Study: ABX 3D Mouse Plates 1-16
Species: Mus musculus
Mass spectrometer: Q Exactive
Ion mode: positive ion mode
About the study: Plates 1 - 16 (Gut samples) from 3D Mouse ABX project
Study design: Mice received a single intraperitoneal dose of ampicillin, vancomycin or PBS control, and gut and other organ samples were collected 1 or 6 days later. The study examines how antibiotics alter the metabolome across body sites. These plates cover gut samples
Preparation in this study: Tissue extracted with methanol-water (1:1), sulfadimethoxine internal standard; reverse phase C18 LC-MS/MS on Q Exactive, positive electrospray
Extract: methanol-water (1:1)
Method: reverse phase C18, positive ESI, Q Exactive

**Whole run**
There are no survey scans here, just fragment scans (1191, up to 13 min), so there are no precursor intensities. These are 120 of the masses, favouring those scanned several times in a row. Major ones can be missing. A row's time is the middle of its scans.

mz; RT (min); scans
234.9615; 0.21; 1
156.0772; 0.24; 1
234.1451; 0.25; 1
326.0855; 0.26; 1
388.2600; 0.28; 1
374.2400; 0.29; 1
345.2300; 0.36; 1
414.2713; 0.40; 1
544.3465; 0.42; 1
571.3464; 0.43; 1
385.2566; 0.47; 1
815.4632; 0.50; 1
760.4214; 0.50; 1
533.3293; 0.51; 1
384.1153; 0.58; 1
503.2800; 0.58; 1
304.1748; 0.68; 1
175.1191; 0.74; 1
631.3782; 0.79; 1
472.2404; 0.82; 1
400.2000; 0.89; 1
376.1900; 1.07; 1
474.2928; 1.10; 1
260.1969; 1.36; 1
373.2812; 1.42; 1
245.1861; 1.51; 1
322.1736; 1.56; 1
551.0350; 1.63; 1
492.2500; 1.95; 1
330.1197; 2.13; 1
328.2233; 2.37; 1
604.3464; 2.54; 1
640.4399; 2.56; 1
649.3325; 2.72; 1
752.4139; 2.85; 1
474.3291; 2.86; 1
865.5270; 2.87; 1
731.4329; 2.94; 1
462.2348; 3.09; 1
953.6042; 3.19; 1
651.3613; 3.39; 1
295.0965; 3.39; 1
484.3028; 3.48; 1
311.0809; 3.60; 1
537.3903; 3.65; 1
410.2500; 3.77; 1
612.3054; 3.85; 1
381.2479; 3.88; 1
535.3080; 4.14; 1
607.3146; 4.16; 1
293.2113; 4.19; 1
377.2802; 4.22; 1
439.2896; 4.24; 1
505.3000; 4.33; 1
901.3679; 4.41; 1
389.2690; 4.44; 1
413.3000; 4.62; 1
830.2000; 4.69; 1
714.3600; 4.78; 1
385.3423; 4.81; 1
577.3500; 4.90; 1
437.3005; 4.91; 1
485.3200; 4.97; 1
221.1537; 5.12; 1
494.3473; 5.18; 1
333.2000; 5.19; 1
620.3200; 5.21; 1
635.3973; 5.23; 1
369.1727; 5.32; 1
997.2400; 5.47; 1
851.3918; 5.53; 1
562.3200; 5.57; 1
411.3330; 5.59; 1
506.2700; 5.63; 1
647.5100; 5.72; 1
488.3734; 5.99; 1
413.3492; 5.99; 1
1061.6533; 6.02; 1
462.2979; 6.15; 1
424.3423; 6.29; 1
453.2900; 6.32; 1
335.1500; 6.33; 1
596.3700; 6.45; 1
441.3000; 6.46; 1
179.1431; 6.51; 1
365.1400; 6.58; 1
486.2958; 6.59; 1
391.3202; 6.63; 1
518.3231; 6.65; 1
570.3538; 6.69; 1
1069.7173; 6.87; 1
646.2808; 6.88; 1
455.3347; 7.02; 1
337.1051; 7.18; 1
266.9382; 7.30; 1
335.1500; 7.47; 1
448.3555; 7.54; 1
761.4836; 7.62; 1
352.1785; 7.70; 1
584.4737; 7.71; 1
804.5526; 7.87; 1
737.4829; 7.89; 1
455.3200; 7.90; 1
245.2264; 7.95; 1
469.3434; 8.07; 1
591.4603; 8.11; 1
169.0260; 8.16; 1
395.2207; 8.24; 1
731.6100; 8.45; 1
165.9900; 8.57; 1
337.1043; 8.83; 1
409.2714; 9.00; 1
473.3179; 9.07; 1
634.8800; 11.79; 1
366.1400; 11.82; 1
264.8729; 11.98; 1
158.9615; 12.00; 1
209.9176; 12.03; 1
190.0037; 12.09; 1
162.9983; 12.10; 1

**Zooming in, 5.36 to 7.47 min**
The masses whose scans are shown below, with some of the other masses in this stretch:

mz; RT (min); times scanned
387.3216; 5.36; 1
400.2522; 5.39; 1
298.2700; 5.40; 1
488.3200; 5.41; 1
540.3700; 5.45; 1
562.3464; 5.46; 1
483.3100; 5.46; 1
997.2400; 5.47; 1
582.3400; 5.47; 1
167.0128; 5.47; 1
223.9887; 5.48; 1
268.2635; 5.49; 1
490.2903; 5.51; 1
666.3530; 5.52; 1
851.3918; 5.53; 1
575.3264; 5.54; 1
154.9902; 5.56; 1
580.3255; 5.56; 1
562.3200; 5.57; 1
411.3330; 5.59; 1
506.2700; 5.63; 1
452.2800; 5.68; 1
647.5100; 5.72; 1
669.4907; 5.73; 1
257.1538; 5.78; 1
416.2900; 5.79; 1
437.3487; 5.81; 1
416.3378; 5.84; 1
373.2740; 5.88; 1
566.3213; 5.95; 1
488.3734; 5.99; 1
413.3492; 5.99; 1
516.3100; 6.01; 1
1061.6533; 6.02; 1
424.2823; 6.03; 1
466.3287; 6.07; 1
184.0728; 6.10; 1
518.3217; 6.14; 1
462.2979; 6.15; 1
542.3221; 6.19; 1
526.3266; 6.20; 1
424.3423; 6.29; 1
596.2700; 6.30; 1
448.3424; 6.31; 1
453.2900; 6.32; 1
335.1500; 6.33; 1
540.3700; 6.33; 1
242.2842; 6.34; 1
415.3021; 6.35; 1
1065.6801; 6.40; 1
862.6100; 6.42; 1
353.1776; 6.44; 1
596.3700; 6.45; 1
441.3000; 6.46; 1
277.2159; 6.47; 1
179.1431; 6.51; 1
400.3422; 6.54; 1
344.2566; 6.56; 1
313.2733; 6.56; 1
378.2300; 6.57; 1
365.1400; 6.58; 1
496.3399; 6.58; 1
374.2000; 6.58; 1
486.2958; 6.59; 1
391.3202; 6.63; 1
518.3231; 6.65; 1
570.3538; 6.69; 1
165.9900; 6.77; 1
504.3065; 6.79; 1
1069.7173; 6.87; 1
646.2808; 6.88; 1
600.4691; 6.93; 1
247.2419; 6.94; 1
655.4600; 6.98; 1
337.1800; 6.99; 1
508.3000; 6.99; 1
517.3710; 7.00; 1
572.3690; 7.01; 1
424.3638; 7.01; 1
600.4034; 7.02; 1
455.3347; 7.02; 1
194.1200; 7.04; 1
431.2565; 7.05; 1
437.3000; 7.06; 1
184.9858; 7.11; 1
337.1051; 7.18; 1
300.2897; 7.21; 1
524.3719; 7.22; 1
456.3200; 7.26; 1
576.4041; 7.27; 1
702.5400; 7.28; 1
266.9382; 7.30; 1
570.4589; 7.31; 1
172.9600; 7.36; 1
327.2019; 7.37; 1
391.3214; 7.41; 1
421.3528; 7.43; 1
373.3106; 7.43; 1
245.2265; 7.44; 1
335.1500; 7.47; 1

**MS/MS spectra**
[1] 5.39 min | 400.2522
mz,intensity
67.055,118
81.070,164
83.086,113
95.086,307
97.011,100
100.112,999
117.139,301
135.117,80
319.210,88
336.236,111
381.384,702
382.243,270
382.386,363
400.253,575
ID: The ion is C21H38NO4S+. A better scan would help confirm this. Estimated probability 0.93.
Fragment ions:
- m/z 400.253 C21H38NO4S+ precursor
- m/z 382.243 C21H36NO3S+ loss of H2O
- m/z 336.236 C20H34NOS+ loss of CH2O2 + H2O
- m/z 319.210 C20H31OS+
- m/z 135.117 C10H15+
- m/z 100.112 C6H14N+
- m/z 97.011 C5H5S+
- m/z 95.086 C7H11+
- m/z 83.086 C6H11+
- m/z 81.070 C6H9+
- m/z 67.055 C5H7+

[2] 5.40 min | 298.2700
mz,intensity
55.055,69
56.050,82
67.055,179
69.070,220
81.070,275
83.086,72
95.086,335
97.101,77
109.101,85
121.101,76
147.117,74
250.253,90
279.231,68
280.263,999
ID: Small ions: 97.101 C7H13+, 95.086 C7H11+, 83.086 C6H11+, 81.070 C6H9+, 69.070 C5H9+, 67.055 C5H7+, 56.050 C3H6N+, 55.055 C4H7+.

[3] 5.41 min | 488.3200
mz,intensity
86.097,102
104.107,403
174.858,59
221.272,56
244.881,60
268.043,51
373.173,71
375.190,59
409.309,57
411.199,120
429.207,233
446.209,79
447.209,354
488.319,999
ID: Tentative composition C29H46NO3S+. This ion alone may not settle the call.

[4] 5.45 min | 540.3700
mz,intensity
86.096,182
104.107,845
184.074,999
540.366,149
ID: Small ions: 104.107 C5H14NO+, 86.096 C5H12N+. Possible markers: 104.107 (choline).

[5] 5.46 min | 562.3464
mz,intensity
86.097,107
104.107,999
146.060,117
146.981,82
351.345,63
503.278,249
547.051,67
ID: [M+Na]+ of C26H54NO8P; a weak lead is CCCCCCCCCCCCCCCCCC(=O)OCC(COP(=O)([O-])OCC[N+](C)(C)C)OO or something close to it. Estimated probability 0.51. Class: Glycerophospholipids. This ion alone may not settle the call.
Fragment ions:
- m/z 146.981 C2H5NaO4P+
- m/z 146.060 C9H8NO+
- m/z 104.107 C5H14NO+
- m/z 86.097 C5H12N+

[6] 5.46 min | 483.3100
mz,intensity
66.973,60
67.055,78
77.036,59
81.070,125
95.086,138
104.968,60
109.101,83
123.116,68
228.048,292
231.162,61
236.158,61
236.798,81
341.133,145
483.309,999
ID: Tentative composition C28H44NaO5+. A better scan would help confirm this.

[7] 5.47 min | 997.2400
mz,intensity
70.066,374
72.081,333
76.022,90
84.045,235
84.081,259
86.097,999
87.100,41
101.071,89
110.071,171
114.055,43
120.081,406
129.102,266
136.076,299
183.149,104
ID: Small ions: 120.081 C8H10N+, 110.071 C5H8N3+, 101.071 C4H9N2O+, 86.097 C5H12N+, 84.081 C5H10N+, 84.045 C4H6NO+, 72.081 C4H10N+, 70.066 C4H8N+. Possible markers: 120.081 (phenylalanine immonium), 110.071 (histidine immonium), 86.097 (leucine or isoleucine immonium).

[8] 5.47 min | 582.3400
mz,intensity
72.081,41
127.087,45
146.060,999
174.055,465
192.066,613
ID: Tentative composition C34H48NO7+. Estimated probability 0.51.
Fragment ions:
- m/z 192.066 C10H10NO3+
- m/z 174.055 C10H8NO2+
- m/z 146.060 C9H8NO+
- m/z 72.081 C4H10N+

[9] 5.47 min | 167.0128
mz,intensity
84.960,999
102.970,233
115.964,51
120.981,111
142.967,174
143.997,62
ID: Reads as inorganic or metal-containing ion. Estimated probability 0.80.

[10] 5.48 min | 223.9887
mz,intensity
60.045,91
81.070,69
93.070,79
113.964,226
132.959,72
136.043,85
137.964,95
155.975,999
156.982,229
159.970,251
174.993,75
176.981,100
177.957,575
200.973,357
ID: Reads as inorganic or metal-containing ion. Estimated probability 0.80.

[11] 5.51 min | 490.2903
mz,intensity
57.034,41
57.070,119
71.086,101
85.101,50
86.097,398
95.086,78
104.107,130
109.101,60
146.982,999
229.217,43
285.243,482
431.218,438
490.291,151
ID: Tentatively the lipid LPC 14:0 (C22H46NO7P, [M+Na]+). Estimated probability 0.67.
Fragment ions:
- m/z 490.291 C22H46NNaO7P+ precursor
- m/z 431.218 C19H37NaO7P+ loss of C3H9N
- m/z 285.243 C17H33O3+
- m/z 229.217 C14H29O2+
- m/z 146.982 C2H5NaO4P+
- m/z 109.101 C8H13+
- m/z 104.107 C5H14NO+
- m/z 95.086 C7H11+
- m/z 86.097 C5H12N+
- m/z 85.101 C6H13+
- m/z 71.086 C5H11+
- m/z 57.070 C4H9+
- m/z 57.034 C3H5O+

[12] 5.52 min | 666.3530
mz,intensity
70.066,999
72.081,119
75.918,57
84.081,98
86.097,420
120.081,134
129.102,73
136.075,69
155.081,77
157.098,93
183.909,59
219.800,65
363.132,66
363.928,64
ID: Small ions: 120.081 C8H10N+, 86.097 C5H12N+, 84.081 C5H10N+, 72.081 C4H10N+, 70.066 C4H8N+. Possible markers: 86.097 (leucine or isoleucine immonium), 70.066 (proline immonium).

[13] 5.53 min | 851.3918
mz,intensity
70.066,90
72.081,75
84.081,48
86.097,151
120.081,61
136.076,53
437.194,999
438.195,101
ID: Small ions: 136.076 C8H10NO+, 120.081 C8H10N+, 86.097 C5H12N+, 72.081 C4H10N+, 70.066 C4H8N+. Possible markers: 86.097 (leucine or isoleucine immonium).

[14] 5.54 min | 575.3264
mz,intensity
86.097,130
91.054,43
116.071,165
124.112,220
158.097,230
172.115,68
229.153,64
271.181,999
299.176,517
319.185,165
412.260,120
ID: Small ions: 158.097 C11H12N+, 124.112 C8H14N+, 116.071 C5H10NO2+, 86.097 C5H12N+.

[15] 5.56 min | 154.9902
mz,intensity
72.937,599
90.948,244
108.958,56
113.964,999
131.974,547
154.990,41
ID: Reads as inorganic or metal-containing ion. Estimated probability 0.80.

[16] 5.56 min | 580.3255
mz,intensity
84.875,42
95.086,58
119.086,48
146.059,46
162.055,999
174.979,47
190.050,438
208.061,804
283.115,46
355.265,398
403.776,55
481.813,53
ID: Tentative formulas, best first: C27H51NO10P+ 0.67; C32H47NNaO7+ 0.13. If right, neutral C27H50NO10P, [M+H]+. Under C27H51NO10P+: fragments: 355.265 C24H35O2+, 208.061 C10H10NO4+, 190.050 C10H8NO3+, 174.979 C5H4O5P+, 162.055 C9H8NO2+, 146.059 C9H8NO+, 119.086 C9H11+, 95.086 C7H11+.

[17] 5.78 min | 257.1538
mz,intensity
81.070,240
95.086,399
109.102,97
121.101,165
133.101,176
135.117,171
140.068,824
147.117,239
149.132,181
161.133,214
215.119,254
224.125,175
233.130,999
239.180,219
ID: Tentative composition C17H21O2+.

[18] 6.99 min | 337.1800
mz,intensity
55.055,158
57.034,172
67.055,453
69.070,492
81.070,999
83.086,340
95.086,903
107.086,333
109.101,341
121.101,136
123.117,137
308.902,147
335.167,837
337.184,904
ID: Small ions: 123.117 C9H15+, 121.101 C9H13+, 109.101 C8H13+, 107.086 C8H11+, 95.086 C7H11+, 83.086 C6H11+, 81.070 C6H9+, 69.070 C5H9+, 67.055 C5H7+, 57.034 C3H5O+, 55.055 C4H7+.

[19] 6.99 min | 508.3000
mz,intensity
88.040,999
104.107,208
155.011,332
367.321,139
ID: Tentative composition C24H47NO8P+. Estimated probability 0.81. Class: Glycerophospholipids.
Fragment ions:
- m/z 367.321 C23H43O3+
- m/z 155.011 C3H8O5P+
- m/z 104.107 C5H14NO+
- m/z 88.040 C3H6NO2+

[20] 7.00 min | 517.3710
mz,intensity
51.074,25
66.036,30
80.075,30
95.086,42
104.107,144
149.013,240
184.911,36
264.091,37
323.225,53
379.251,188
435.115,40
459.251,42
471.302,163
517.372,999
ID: The ion is C26H54NaO8+. This ion alone may not settle the call.

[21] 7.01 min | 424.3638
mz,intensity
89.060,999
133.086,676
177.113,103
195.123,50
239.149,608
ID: Likely Laureth-5, CCCCCCCCCCCCOCCOCCOCCOCCOCCO or a close isomer (C22H46O6, [M+NH4]+). Estimated probability 0.77. Class: Organooxygen compounds.
Possible structures for C22H46O6 [M+NH4]+ (probability):
- Laureth-5, CCCCCCCCCCCCOCCOCCOCCOCCOCCO (0.48)
- CCCCCCCCCCC(C)OCCOCCOCCOCCOCCO (0.17)
- CCCCCCCCCC(CC)OCCOCCOCCOCCOCCO (0.09)
- CCCCCCCC(CCCC)OCCOCCOCCOCCOCCO (0.04)
- other (0.22)
Fragment ions:
- m/z 239.149 C10H23O6+
- m/z 195.123 C8H19O5+

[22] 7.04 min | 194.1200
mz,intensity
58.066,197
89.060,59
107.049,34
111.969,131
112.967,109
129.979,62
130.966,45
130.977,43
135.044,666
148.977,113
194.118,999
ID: C11H16NO2+; most likely C11H15NO2 as [M+H]+. No structure assigned. Estimated probability 0.85.
Possible structures for C11H15NO2 [M+H]+ (probability):
- Butyl 4-aminobenzoate, CCCCOC(=O)c1ccc(N)cc1 (0.35)
- pentyl pyridine-4-carboxylate, CCCCCOC(=O)c1ccncc1 (0.04)
- other (0.61)
Fragment ions:
- m/z 194.118 C11H16NO2+ precursor
- m/z 135.044 C8H7O2+ loss of C3H9N
- m/z 107.049 C7H7O+ loss of C4H9NO
- m/z 58.066 C3H8N+

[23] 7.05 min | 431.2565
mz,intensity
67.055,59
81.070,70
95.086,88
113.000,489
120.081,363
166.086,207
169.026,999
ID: Small ions: 120.081 C8H10N+, 95.086 C7H11+, 81.070 C6H9+, 67.055 C5H7+. Possible markers: 120.081 (phenylalanine immonium).

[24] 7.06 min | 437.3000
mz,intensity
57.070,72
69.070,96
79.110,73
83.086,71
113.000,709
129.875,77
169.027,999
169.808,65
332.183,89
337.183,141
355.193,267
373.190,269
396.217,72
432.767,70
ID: Tentative composition C22H46O6P+. A better scan would help confirm this. Estimated probability 0.69.
Possible structures for C22H45O6P [M+H]+ (probability):
- CCCCCCCCC=CCCCCCCCCOCC(O)COP(=O)(O)OC (in silico) (0.11)
- other (0.89)
Fragment ions:
- m/z 169.027 C4H10O5P+
- m/z 113.000 CH6O4P+
- m/z 83.086 C6H11+
- m/z 69.070 C5H9+
- m/z 57.070 C4H9+

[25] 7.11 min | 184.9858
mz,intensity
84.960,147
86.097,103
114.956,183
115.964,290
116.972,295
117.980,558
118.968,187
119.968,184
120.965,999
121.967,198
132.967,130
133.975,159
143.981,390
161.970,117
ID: Reads as inorganic or metal-containing ion. A better scan would help confirm this. Estimated probability 0.78.

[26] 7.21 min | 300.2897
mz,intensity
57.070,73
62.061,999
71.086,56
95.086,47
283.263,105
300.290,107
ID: Putatively Palmitoylethanolamide (C18H37NO2, [M+H]+): CCCCCCCCCCCCCCCC(=O)NCCO Chain, branch and double-bond positions are not determined. Class: Carboximidic acids and derivatives.
Fragment ions:
- m/z 300.290 C18H38NO2+ precursor
- m/z 283.263 C18H35O2+ loss of NH3
- m/z 95.086 C7H11+
- m/z 71.086 C5H11+
- m/z 62.061 C2H8NO+
- m/z 57.070 C4H9+

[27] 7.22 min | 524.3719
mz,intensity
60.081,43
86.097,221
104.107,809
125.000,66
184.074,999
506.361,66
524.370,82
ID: LPC 18:0, C26H54NO7P, [M+H]+; lysophosphatidylcholine by its class-specific fragments.
Fragment ions:
- m/z 524.370 C26H55NO7P+ precursor
- m/z 506.361 C26H53NO6P+ loss of H2O
- m/z 184.074 C5H15NO4P+
- m/z 125.000 C2H6O4P+
- m/z 104.107 C5H14NO+
- m/z 86.097 C5H12N+
- m/z 60.081 C3H10N+

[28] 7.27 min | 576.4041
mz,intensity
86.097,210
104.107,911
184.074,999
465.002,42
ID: LPC 22:2, C30H58NO7P, [M+H]+; lysophosphatidylcholine by its class-specific fragments.
Fragment ions:
- m/z 184.074 C5H15NO4P+
- m/z 104.107 C5H14NO+
- m/z 86.097 C5H12N+

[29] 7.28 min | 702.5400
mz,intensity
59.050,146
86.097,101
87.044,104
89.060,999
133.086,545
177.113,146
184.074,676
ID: Precursor ion composition C39H77NO7P+; no structure assigned.
Fragment ions:
- m/z 184.074 C5H15NO4P+
- m/z 87.044 C4H7O2+
- m/z 86.097 C5H12N+
- m/z 59.050 C3H7O+

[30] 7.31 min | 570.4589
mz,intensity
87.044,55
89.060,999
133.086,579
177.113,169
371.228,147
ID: C29H64NO9+; most likely C29H60O9 as [M+NH4]+. No structure assigned. Estimated probability 0.96. Class: Organooxygen compounds.
Possible structures for C29H60O9 [M+NH4]+ (probability):
- CCCCCCCCCCCC(C)OCCOCCOCCOCCOCCOCCOCCOCCO (0.26)
- CCCCCCCCCCCCCOCCOCCOCCOCCOCCOCCOCCOCCO (0.14)
- CCCCCCCCCCC(CC)OCCOCCOCCOCCOCCOCCOCCOCCO (in silico) (0.04)
- CCCCCCC(CCCCCC)OCCOCCOCCOCCOCCOCCOCCOCCO (in silico) (0.03)
- other (0.53)
Fragment ions:
- m/z 371.228 C16H35O9+
- m/z 177.113 C8H17O4+
- m/z 133.086 C6H13O3+
- m/z 89.060 C4H9O2+
- m/z 87.044 C4H7O2+

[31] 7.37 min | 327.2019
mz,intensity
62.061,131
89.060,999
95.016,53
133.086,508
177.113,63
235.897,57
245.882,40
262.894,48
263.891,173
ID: [M+H]+ of C14H30O8: heptaethylene glycol, OCCOCCOCCOCCOCCOCCOCCO. Estimated probability 0.98. Class: Organooxygen compounds.
Possible structures for C14H30O8 [M+H]+ (probability):
- heptaethylene glycol, OCCOCCOCCOCCOCCOCCOCCO (0.98)
- other (0.02)
Fragment ions:
- m/z 177.113 C8H17O4+ from *CCOCCOCCOCCO
- m/z 133.086 C6H13O3+ from *CCOCCOCCO
- m/z 89.060 C4H9O2+ from *CCOCCO

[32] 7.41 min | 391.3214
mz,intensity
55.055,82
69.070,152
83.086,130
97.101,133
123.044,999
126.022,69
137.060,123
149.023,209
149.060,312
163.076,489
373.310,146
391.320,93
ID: The ion is C25H43O3+. Estimated probability 1.00. Class: Fatty Acyls.
Possible structures for C25H42O3 [M+H]+ (probability):
- 1-(3,5-dihydroxyphenyl)nonadecan-2-one, CCCCCCCCCCCCCCCCCC(=O)Cc1cc(O)cc(O)c1 (0.10)
- OCCCCCCCCCCC=CCCCCCCCc1cc(O)cc(O)c1 (in silico) (0.03)
- other (0.87)
Fragment ions:
- m/z 391.320 C25H43O3+ precursor
- m/z 373.310 C25H41O2+ loss of H2O
- m/z 163.076 C10H11O2+
- m/z 149.060 C9H9O2+
- m/z 137.060 C8H9O2+
- m/z 123.044 C7H7O2+
- m/z 97.101 C7H13+
- m/z 83.086 C6H11+
- m/z 69.070 C5H9+
- m/z 55.055 C4H7+

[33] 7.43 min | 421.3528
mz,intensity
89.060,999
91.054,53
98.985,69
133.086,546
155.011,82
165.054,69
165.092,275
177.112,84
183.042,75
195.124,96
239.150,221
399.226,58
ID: C23H49O6+; most likely C23H48O6 as [M+H]+. No structure assigned. Estimated probability 0.93. Class: Organooxygen compounds.
Possible structures for C23H48O6 [M+H]+ (probability):
- 2-[2-[2-[2-(2-tridecoxyethoxy)ethoxy]ethoxy]ethoxy]ethanol, CCCCCCCCCCCCCOCCOCCOCCOCCOCCO (0.12)
- CCCCCCCCCCCC(C)OCCOCCOCCOCCOCCO (in silico) (0.03)
- other (0.85)
Fragment ions:
- m/z 239.150 C10H23O6+
- m/z 195.124 C8H19O5+
- m/z 165.092 C10H13O2+
- m/z 91.054 C7H7+

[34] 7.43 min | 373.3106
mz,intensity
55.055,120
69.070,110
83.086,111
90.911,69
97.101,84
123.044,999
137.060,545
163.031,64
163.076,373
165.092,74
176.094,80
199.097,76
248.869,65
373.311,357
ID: The ion is C25H41O2+. This ion alone may not settle the call. Estimated probability 0.96.
Fragment ions:
- m/z 373.311 C25H41O2+ precursor
- m/z 165.092 C10H13O2+
- m/z 163.076 C10H11O2+
- m/z 137.060 C8H9O2+
- m/z 123.044 C7H7O2+
- m/z 97.101 C7H13+
- m/z 83.086 C6H11+
- m/z 69.070 C5H9+
- m/z 55.055 C4H7+

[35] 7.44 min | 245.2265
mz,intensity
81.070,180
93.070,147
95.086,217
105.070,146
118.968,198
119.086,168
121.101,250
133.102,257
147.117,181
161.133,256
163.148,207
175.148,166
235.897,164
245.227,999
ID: The ion is C18H29+. Estimated probability 1.00.
Fragment ions:
- m/z 245.227 C18H29+ precursor
- m/z 175.148 C13H19+ loss of C5H10
- m/z 163.148 C12H19+ loss of C6H10
- m/z 161.133 C12H17+ loss of C6H12
- m/z 147.117 C11H15+ loss of C7H14
- m/z 133.102 C10H13+
- m/z 121.101 C9H13+
- m/z 119.086 C9H11+
- m/z 105.070 C8H9+
- m/z 95.086 C7H11+
- m/z 93.070 C7H9+
- m/z 81.070 C6H9+

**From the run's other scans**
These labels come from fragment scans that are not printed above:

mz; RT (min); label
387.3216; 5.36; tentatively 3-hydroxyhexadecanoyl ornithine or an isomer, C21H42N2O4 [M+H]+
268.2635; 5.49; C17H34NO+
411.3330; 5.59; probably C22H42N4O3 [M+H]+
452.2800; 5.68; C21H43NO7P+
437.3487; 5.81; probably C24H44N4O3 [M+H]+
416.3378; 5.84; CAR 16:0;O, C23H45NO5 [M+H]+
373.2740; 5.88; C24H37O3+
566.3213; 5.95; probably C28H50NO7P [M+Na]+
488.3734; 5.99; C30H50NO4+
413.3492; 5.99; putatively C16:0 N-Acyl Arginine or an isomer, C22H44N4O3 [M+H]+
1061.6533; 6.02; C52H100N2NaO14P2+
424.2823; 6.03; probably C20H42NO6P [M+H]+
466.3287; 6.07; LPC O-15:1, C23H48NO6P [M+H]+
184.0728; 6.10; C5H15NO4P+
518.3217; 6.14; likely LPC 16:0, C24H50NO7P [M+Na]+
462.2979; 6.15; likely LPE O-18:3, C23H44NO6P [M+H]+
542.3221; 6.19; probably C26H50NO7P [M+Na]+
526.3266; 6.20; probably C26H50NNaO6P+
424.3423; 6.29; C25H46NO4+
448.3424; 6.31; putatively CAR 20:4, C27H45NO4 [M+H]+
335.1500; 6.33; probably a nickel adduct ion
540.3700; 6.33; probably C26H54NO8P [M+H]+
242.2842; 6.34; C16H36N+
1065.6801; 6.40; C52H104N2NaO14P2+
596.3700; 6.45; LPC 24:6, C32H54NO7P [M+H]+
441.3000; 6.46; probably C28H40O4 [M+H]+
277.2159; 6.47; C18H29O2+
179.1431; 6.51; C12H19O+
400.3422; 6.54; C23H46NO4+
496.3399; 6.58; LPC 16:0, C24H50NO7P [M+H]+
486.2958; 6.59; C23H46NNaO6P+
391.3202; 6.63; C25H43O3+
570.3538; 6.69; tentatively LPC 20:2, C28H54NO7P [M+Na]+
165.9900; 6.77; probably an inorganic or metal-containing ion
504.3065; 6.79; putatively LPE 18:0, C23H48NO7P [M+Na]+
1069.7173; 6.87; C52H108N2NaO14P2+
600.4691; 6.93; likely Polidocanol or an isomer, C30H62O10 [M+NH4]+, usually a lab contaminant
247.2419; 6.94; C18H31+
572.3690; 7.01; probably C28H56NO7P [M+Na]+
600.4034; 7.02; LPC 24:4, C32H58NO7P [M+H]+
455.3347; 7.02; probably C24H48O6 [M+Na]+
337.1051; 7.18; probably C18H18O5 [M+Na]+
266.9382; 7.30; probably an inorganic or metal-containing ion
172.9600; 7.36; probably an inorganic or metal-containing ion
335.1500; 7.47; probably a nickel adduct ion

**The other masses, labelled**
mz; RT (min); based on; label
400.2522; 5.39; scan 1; probably C21H38NO4S+
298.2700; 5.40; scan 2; not assigned
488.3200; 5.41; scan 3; tentatively C29H46NO3S+
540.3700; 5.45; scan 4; not assigned
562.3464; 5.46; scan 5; tentatively CCCCCCCCCCCCCCCCCC(=O)OCC(COP(=O)([O-])OCC[N+](C)(C)C)OO or an isomer, C26H54NO8P [M+Na]+
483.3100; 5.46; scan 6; tentatively C28H44NaO5+
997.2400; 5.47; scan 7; not assigned
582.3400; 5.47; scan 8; tentatively C34H48NO7+
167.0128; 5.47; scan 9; probably an inorganic or metal-containing ion
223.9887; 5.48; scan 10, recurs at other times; probably an inorganic or metal-containing ion (perhaps background, or a peak's tail)
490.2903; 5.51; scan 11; tentatively LPC 14:0, C22H46NO7P [M+Na]+
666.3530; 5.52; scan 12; not assigned
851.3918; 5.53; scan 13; not assigned
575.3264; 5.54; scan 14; not assigned
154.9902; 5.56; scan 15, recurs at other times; probably an inorganic or metal-containing ion (perhaps background, or a peak's tail)
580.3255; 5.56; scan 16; not assigned
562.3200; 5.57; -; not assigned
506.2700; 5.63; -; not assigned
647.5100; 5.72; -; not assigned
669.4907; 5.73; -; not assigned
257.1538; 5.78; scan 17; tentatively C17H21O2+
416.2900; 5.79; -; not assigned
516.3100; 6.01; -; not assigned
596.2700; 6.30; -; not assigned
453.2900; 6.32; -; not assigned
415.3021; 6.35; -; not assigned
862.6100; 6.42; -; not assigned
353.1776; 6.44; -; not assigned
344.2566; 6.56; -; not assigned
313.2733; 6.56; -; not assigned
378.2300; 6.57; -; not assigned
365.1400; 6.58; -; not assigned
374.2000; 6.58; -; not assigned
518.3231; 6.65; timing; probably [M+Na]+ of the molecule that gives 496.3399 (LPC 16:0)
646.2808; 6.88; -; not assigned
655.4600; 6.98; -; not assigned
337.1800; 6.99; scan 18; not assigned
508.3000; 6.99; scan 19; tentatively C24H47NO8P+
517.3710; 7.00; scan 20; probably C26H54NaO8+
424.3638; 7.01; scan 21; likely Laureth-5 or an isomer, C22H46O6 [M+NH4]+, usually a lab contaminant
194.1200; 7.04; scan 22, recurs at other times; probably C11H15NO2 [M+H]+ (perhaps background, or a peak's tail)
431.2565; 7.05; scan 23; not assigned
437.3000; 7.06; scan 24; tentatively C22H46O6P+
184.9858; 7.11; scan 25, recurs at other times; probably an inorganic or metal-containing ion (perhaps background, or a peak's tail)
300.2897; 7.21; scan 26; putatively Palmitoylethanolamide or an isomer, C18H37NO2 [M+H]+
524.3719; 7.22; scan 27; LPC 18:0, C26H54NO7P [M+H]+
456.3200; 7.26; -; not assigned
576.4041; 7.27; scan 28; LPC 22:2, C30H58NO7P [M+H]+
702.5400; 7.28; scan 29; C39H77NO7P+
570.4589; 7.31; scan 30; probably C29H60O9 [M+NH4]+, in a PEG-type series, so probably a contaminant
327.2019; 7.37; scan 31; heptaethylene glycol, C14H30O8 [M+H]+, usually a lab contaminant
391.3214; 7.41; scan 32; C25H43O3+
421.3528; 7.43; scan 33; probably C23H48O6 [M+H]+
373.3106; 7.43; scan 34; probably C25H41O2+
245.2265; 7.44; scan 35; C18H29+

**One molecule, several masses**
- At 6.58 min, 2 masses probably come from one molecule, LPC 16:0 (C24H50NO7P): 496.3399 [M+H]+ and 518.3231 [M+Na]+.